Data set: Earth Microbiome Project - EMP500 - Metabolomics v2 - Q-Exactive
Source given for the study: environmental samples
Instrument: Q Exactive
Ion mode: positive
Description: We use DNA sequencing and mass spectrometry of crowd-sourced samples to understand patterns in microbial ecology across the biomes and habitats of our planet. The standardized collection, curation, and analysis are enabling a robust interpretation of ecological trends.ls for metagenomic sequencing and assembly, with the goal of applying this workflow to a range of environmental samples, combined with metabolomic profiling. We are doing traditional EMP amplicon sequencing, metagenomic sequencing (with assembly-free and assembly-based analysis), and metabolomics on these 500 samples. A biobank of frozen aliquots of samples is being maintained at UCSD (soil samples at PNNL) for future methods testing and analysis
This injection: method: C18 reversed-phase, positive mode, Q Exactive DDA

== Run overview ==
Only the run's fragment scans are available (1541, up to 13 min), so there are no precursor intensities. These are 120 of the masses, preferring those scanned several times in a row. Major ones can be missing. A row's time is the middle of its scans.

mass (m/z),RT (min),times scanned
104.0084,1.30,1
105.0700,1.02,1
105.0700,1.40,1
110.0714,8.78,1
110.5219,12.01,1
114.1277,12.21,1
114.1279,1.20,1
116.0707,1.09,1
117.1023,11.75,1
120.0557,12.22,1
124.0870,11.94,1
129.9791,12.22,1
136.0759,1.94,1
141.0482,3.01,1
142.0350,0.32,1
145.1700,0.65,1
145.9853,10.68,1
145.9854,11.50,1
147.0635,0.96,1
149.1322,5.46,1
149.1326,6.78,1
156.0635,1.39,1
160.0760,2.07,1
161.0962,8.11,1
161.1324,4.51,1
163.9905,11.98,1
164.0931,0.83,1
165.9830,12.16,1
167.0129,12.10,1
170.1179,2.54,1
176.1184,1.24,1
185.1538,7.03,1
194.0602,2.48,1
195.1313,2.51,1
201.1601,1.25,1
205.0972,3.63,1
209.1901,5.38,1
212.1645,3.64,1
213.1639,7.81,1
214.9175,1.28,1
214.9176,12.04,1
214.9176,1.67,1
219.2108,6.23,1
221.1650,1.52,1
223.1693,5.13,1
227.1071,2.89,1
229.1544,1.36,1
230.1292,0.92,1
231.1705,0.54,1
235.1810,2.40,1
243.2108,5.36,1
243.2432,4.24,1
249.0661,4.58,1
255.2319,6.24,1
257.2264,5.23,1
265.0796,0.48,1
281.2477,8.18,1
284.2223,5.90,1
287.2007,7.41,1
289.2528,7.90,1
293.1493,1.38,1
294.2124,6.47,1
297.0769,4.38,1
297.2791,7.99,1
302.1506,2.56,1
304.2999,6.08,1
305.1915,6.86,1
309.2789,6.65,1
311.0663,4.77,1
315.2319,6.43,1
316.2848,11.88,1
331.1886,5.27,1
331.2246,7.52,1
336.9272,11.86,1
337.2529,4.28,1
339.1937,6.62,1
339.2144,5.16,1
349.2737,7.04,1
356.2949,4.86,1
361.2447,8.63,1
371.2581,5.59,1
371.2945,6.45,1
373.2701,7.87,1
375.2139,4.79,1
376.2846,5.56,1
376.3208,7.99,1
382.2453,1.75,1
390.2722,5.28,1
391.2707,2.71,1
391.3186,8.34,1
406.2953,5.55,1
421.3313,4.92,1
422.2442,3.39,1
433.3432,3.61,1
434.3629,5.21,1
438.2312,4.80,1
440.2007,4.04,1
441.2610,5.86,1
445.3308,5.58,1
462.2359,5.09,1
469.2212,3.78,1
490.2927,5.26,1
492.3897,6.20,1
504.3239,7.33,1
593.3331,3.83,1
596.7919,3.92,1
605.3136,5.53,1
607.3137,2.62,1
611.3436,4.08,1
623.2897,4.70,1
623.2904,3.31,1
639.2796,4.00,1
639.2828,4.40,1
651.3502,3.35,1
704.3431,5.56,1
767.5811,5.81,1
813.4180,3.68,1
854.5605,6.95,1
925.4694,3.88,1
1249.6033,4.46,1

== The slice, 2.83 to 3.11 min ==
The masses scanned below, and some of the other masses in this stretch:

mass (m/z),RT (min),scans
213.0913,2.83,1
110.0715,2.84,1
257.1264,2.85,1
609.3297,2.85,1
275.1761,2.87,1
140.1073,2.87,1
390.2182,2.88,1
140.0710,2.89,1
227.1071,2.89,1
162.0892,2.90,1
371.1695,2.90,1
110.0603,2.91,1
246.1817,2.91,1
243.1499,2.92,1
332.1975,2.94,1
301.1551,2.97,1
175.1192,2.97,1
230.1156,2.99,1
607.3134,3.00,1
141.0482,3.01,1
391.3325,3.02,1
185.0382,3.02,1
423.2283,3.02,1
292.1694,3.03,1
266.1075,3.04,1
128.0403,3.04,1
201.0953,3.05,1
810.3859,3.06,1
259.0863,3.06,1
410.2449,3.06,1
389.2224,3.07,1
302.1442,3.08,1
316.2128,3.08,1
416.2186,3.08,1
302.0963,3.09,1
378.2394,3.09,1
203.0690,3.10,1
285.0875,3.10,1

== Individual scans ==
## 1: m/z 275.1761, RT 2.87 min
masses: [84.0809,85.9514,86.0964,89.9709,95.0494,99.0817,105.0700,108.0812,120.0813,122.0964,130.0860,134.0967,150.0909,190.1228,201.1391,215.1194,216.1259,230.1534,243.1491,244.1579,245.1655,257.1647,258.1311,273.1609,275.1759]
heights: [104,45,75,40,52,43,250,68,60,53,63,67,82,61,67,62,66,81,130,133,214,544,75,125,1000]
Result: Tentatively O=C(C=Cc1ccc(O)cc1)NCCCN1CCCC1 (C16H22N2O2, [M+H]+). A better scan would help confirm this.
Ranked candidates for C16H22N2O2 [M+H]+:
  O=C(C=Cc1ccc(O)cc1)NCCCN1CCCC1, p=0.65
  other, p=0.35
Peak formulas, by exact mass:
  84.0809 C5H10N+
  86.0964 C5H12N+
  95.0494 C6H7O+
  105.0700 C8H9+
  108.0812 C7H10N+
  120.0813 C8H10N+
  122.0964 C8H12N+
  130.0860 C6H12NO2+
  134.0967 C9H12N+
  150.0909 C9H12NO+
  190.1228 C12H16NO+ loss of C4H7NO
  201.1391 C13H17N2+ loss of C3H6O2
  216.1259 C13H16N2O+•
  230.1534 C15H20NO+ loss of CH3NO
  243.1491 C15H19N2O+ loss of CH4O
  244.1579 C15H20N2O+•
  245.1655 C15H21N2O+ loss of CH2O
  257.1647 C16H21N2O+ loss of H2O
  275.1759 C16H23N2O2+ precursor

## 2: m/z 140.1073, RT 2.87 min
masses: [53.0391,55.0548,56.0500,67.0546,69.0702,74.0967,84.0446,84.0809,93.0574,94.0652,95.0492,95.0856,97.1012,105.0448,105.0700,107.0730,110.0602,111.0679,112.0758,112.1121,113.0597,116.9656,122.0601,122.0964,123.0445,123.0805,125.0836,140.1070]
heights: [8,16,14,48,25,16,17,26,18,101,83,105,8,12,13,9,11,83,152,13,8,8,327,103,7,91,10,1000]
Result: Composition C8H14NO+; not identified further.
Peak formulas, by exact mass:
  55.0548 C4H7+ loss of C4H7NO
  56.0500 C3H6N+ loss of C5H8O
  67.0546 C5H7+ loss of C3H7NO
  69.0702 C5H9+ loss of C3H5NO
  74.0967 C4H12N+ loss of C4H2O
  84.0446 C4H6NO+ loss of C4H8
  84.0809 C5H10N+ loss of C3H4O
  94.0652 C6H8N+ loss of C2H6O
  95.0492 C6H7O+ loss of C2H7N
  95.0856 C7H11+ loss of CH3NO
  112.0758 C6H10NO+ loss of C2H4
  112.1121 C7H14N+ loss of CO
  122.0964 C8H12N+ loss of H2O
  123.0805 C8H11O+ loss of NH3
  140.1070 C8H14NO+ precursor

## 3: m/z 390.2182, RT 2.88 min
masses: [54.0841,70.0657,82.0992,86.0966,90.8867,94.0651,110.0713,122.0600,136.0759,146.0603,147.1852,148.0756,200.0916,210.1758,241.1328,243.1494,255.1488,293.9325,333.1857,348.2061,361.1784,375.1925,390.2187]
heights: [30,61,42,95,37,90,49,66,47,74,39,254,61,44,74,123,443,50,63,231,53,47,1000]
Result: By mass alone: 136.0759 C8H10NO+, 122.0600 C7H8NO+, 110.0713 C5H8N3+, 94.0651 C6H8N+, 86.0966 C5H12N+. Often a marker: 86.0966 (leucine or isoleucine immonium); isomers are possible.

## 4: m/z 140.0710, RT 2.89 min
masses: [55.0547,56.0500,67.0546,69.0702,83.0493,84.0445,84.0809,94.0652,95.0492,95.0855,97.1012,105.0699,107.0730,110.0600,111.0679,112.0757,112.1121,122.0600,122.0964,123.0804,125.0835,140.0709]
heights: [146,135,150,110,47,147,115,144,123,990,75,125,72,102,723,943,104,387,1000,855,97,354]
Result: Tentative composition C7H10NO2+.
Peak formulas, by exact mass:
  55.0547 C4H7+ loss of C3H3NO2
  56.0500 C3H6N+ loss of C4H4O2
  67.0546 C5H7+ loss of C2H3NO2
  69.0702 C5H9+ loss of C2HNO2
  83.0493 C5H7O+ loss of C2H3NO
  84.0445 C4H6NO+ loss of C3H4O
  84.0809 C5H10N+ loss of C2O2
  94.0652 C6H8N+ loss of CH2O2
  95.0492 C6H7O+ loss of CH3NO
  110.0600 C6H8NO+ loss of CH2O
  112.0757 C6H10NO+ loss of CO
  122.0600 C7H8NO+ loss of H2O
  140.0709 C7H10NO2+ precursor

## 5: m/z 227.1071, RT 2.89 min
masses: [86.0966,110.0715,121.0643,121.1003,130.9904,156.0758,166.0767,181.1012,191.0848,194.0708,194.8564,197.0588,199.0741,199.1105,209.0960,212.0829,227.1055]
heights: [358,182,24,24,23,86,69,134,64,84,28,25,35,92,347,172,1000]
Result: Precursor loses H2O to 209.0960, 2 H2O to 191.0848, CH2O2 to 181.1012. By mass alone: 110.0715 C5H8N3+, 86.0966 C5H12N+. Often a marker: 110.0715 (histidine immonium), 86.0966 (leucine or isoleucine immonium); isomers are possible.

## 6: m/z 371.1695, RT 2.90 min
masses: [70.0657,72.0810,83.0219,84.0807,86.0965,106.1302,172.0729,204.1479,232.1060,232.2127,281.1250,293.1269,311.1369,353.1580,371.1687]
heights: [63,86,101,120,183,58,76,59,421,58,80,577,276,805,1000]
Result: Ranked ion formulas (unconfirmed): C17H24N4NaO4+, score 0.13. Precursor loses H2O to 353.1580. By mass alone: 86.0965 C5H12N+, 84.0807 C5H10N+, 72.0810 C4H10N+, 70.0657 C4H8N+. Often a marker: 86.0965 (leucine or isoleucine immonium); isomers are possible.

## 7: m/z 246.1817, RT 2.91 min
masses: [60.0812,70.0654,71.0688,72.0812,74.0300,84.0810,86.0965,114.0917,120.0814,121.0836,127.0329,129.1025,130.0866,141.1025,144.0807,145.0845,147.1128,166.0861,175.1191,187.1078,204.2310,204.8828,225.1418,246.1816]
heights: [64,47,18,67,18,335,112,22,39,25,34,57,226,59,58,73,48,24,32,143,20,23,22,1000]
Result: Composition C11H24N3O3+; not identified further. Class: Carboxylic acids and derivatives.
Ranked candidates for C11H24N3O3 [M]+:
  C[N+](C)(C)CC(=O)NCCCCC(N)C(=O)O, p=0.28
  C[N+](C)(C)CC(=O)NC(CCCCN)C(=O)O (in silico), p=0.07
  other, p=0.65
Peak formulas, by exact mass:
  60.0812 C3H10N+
  70.0654 C4H8N+
  72.0812 C4H10N+
  84.0810 C5H10N+
  86.0965 C5H12N+
  114.0917 C6H12NO+
  120.0814 C8H10N+
  129.1025 C6H13N2O+
  130.0866 C6H12NO2+
  141.1025 C7H13N2O+
  147.1128 C6H15N2O2+ loss of C5H9NO
  187.1078 C8H15N2O3+ loss of C3H9N
  246.1816 C11H24N3O3+ precursor

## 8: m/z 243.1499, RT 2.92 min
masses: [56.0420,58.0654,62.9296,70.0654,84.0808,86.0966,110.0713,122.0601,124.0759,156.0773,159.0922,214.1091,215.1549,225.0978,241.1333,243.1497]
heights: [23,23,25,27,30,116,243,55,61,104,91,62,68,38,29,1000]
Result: Tentative composition C15H19N2O+. A better scan would help confirm this.

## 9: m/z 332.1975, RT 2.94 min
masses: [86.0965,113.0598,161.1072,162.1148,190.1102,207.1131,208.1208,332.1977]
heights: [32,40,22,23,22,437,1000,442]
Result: Ranked ion formulas (unconfirmed): C18H26N3O3+, score 0.58. Top candidate: [M+H]+ of C18H25N3O3.

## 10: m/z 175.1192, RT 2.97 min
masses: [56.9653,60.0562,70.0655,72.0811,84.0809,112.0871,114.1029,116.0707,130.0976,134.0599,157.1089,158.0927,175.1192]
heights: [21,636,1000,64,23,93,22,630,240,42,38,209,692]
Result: Neutral formula C6H14N4O2 ([M+H]+); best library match Arginine, SMILES N=C(N)NCCCC(N)C(=O)O. Belongs to Organic acids and derivatives > Carboxylic acids and derivatives.
Peak formulas, by exact mass:
  70.0655 C4H8N+
  72.0811 C4H10N+
  112.0871 C5H10N3+ loss of CH5NO2
  114.1029 C5H12N3+ loss of CH3NO2
  116.0707 C5H10NO2+ (*CCCC(N)C(=O)O)
  130.0976 C5H12N3O+ loss of CH3NO
  157.1089 C6H13N4O+ loss of H2O
  158.0927 C6H12N3O2+ loss of NH3
  175.1192 C6H15N4O2+ precursor

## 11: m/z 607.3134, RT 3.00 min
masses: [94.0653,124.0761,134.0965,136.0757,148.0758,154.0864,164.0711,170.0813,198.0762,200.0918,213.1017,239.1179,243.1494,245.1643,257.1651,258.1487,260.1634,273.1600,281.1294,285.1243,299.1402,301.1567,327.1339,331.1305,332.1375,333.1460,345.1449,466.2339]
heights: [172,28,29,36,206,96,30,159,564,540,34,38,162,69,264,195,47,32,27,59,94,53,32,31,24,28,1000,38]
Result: Composition C33H43N4O7+; not identified further. This ion alone may not settle the call.
Peak formulas, by exact mass:
  94.0653 C6H8N+
  148.0758 C9H10NO+
  154.0864 C8H12NO2+
  170.0813 C8H12NO3+
  198.0762 C9H12NO4+
  200.0918 C9H14NO4+
  243.1494 C15H19N2O+
  245.1643 C15H21N2O+
  257.1651 C16H21N2O+
  258.1487 C16H20NO2+
  285.1243 C16H17N2O3+
  345.1449 C18H21N2O5+

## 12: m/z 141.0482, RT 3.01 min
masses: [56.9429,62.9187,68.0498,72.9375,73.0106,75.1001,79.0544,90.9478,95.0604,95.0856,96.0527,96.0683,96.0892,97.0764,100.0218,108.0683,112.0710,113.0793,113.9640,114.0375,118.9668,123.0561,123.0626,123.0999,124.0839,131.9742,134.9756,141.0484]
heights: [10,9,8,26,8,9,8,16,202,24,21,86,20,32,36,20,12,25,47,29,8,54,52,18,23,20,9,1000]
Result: Tentative composition C6H9N2S+.
Peak formulas, by exact mass:
  68.0498 C4H6N+ loss of C2H3NS
  95.0604 C5H7N2+ loss of CH2S
  97.0764 C5H9N2+ loss of CS
  100.0218 C4H6NS+ loss of C2H3N
  108.0683 C6H8N2+•
  114.0375 C5H8NS+ loss of HCN
  141.0484 C6H9N2S+ precursor

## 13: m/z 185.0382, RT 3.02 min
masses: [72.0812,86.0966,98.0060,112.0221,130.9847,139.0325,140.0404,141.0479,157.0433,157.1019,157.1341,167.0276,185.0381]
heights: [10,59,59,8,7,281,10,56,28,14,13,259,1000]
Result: Composition C7H9N2O2S+; not identified further.
Peak formulas, by exact mass:
  98.0060 C4H4NS+ loss of C3H5NO2
  139.0325 C6H7N2S+ loss of CH2O2
  141.0479 C6H9N2S+ loss of CO2
  157.0433 C6H9N2OS+ loss of CO
  167.0276 C7H7N2OS+ loss of H2O
  185.0381 C7H9N2O2S+ precursor

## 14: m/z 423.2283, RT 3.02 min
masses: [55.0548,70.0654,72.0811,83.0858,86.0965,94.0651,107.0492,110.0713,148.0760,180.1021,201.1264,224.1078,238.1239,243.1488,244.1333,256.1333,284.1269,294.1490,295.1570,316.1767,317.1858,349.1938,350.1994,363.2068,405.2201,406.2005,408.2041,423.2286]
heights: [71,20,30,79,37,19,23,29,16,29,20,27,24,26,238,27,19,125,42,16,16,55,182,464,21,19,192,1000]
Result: C25H31N2O4+; most likely C25H30N2O4 as [M+H]+. No structure assigned.
Peak formulas, by exact mass:
  55.0548 C4H7+
  70.0654 C4H8N+
  72.0811 C4H10N+
  83.0858 C6H11+
  86.0965 C5H12N+
  94.0651 C6H8N+
  107.0492 C7H7O+
  180.1021 C10H14NO2+
  224.1078 C15H14NO+
  243.1488 C15H19N2O+
  244.1333 C15H18NO2+
  256.1333 C16H18NO2+
  294.1490 C19H20NO2+
  350.1994 C22H26N2O2+•
  363.2068 C23H27N2O2+ loss of C2H4O2
  406.2005 C25H28NO4+ loss of NH3
  408.2041 C24H28N2O4+•
  423.2286 C25H31N2O4+ precursor

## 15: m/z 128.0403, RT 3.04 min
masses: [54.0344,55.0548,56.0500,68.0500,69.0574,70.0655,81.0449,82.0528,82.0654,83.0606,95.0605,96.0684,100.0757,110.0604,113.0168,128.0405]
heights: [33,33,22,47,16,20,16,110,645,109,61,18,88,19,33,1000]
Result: By mass alone: 95.0605 C5H7N2+, 83.0606 C4H7N2+, 82.0654 C5H8N+, 68.0500 C4H6N+.

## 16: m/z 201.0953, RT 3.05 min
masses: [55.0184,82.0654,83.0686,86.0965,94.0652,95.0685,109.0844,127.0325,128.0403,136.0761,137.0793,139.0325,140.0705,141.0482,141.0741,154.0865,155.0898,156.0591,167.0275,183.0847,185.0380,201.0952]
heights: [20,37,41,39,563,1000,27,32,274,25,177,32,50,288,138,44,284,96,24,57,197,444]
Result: Composition C9H14NO4+; not identified further. The selected precursor is its M+1 isotope peak.

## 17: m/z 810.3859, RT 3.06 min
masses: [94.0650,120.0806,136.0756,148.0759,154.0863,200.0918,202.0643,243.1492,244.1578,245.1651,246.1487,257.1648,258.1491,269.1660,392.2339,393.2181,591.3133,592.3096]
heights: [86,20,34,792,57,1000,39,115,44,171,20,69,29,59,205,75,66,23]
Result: By mass alone: 154.0863 C8H12NO2+, 94.0650 C6H8N+.

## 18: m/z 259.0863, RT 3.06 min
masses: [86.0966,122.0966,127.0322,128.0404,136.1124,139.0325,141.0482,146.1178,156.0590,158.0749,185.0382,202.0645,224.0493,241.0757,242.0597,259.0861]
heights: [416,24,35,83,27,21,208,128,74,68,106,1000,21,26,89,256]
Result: Tentative composition C17H11N2O+. May be an in-source fragment.
Peak formulas, by exact mass:
  202.0645 C15H8N+ loss of C2H3NO
  259.0861 C17H11N2O+ precursor

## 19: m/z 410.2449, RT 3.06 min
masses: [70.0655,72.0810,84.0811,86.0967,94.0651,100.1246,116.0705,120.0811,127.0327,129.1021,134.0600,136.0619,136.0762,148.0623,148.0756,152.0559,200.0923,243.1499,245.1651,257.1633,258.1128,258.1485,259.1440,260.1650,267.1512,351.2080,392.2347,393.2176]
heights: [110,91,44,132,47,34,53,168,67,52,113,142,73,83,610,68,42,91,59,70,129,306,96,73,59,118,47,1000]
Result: Ranked ion formulas (unconfirmed): C24H32N3O3+, score 0.85. Top candidate: [M+H]+ of C24H31N3O3. Under C24H32N3O3+: assigned ions: 393.2176 C24H29N2O3+, 260.1650 C16H22NO2+, 259.1440 C15H19N2O2+, 258.1485 C16H20NO2+, 258.1128 C15H16NO3+, 245.1651 C15H21N2O+, 243.1499 C15H19N2O+, 148.0756 C9H10NO+, 136.0762 C8H10NO+, 134.0600 C8H8NO+, 129.1021 C6H13N2O+, 120.0811 C8H10N+, 116.0705 C5H10NO2+, 94.0651 C6H8N+, 86.0967 C5H12N+, 84.0811 C5H10N+, 72.0810 C4H10N+, 70.0655 C4H8N+. Precursor loses NH3 to 393.2176.

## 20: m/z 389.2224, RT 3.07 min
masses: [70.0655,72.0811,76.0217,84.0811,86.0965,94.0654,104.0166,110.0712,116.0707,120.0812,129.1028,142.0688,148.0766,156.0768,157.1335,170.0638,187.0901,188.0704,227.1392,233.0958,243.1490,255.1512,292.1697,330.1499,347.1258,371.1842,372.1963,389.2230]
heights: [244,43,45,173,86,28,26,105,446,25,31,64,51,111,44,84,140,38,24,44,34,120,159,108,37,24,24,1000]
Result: Ranked ion formulas (unconfirmed): C25H29N2O2+, score 0.73; C17H33N4O4S+, score 0.09. Top candidate: [M+H]+ of C25H28N2O2. Under C25H29N2O2+: fragments: 372.1963 C25H26NO2+, 330.1499 C22H20NO2+, 292.1697 C20H22NO+, 243.1490 C15H19N2O+, 233.0958 C17H13O+, 188.0704 C11H10NO2+, 157.1335 C8H17N2O+, 148.0766 C9H10NO+, 129.1028 C6H13N2O+, 120.0812 C8H10N+, 116.0707 C5H10NO2+, 94.0654 C6H8N+, 86.0965 C5H12N+, 84.0811 C5H10N+, 72.0811 C4H10N+, 70.0655 C4H8N+. Precursor loses C3H9N to 330.1499.

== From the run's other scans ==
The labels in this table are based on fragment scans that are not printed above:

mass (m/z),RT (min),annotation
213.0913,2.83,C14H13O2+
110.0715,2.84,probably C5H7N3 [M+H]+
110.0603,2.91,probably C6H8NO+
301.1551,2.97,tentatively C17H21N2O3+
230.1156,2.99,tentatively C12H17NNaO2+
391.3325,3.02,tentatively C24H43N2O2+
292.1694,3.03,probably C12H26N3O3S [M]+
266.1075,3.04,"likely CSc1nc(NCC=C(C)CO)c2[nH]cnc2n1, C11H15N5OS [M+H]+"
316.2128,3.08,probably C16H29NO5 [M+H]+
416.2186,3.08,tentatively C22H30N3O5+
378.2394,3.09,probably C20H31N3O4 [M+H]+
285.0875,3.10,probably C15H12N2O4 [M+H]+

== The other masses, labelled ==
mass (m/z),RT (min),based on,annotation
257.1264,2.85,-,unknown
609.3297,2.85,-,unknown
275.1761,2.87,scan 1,"tentatively O=C(C=Cc1ccc(O)cc1)NCCCN1CCCC1, C16H22N2O2 [M+H]+"
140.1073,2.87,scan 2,C8H14NO+
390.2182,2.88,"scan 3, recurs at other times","unknown (perhaps background, or a peak's tail)"
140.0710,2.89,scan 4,tentatively C7H10NO2+
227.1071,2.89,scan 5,unknown
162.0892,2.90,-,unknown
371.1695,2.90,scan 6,unknown
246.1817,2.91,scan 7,C11H24N3O3+
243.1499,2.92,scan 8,tentatively C15H19N2O+
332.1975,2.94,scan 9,unknown
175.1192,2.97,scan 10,"putatively Arginine, C6H14N4O2 [M+H]+"
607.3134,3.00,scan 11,probably C33H43N4O7+
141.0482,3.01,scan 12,tentatively C6H9N2S+
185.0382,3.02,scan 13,C7H9N2O2S+
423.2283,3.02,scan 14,probably C25H30N2O4 [M+H]+
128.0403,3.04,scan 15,unknown
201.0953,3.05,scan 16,perhaps an isotope peak of C9H14NO4+
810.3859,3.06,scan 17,unknown
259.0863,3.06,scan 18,tentatively C17H11N2O+
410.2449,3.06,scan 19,unknown
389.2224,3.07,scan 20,unknown
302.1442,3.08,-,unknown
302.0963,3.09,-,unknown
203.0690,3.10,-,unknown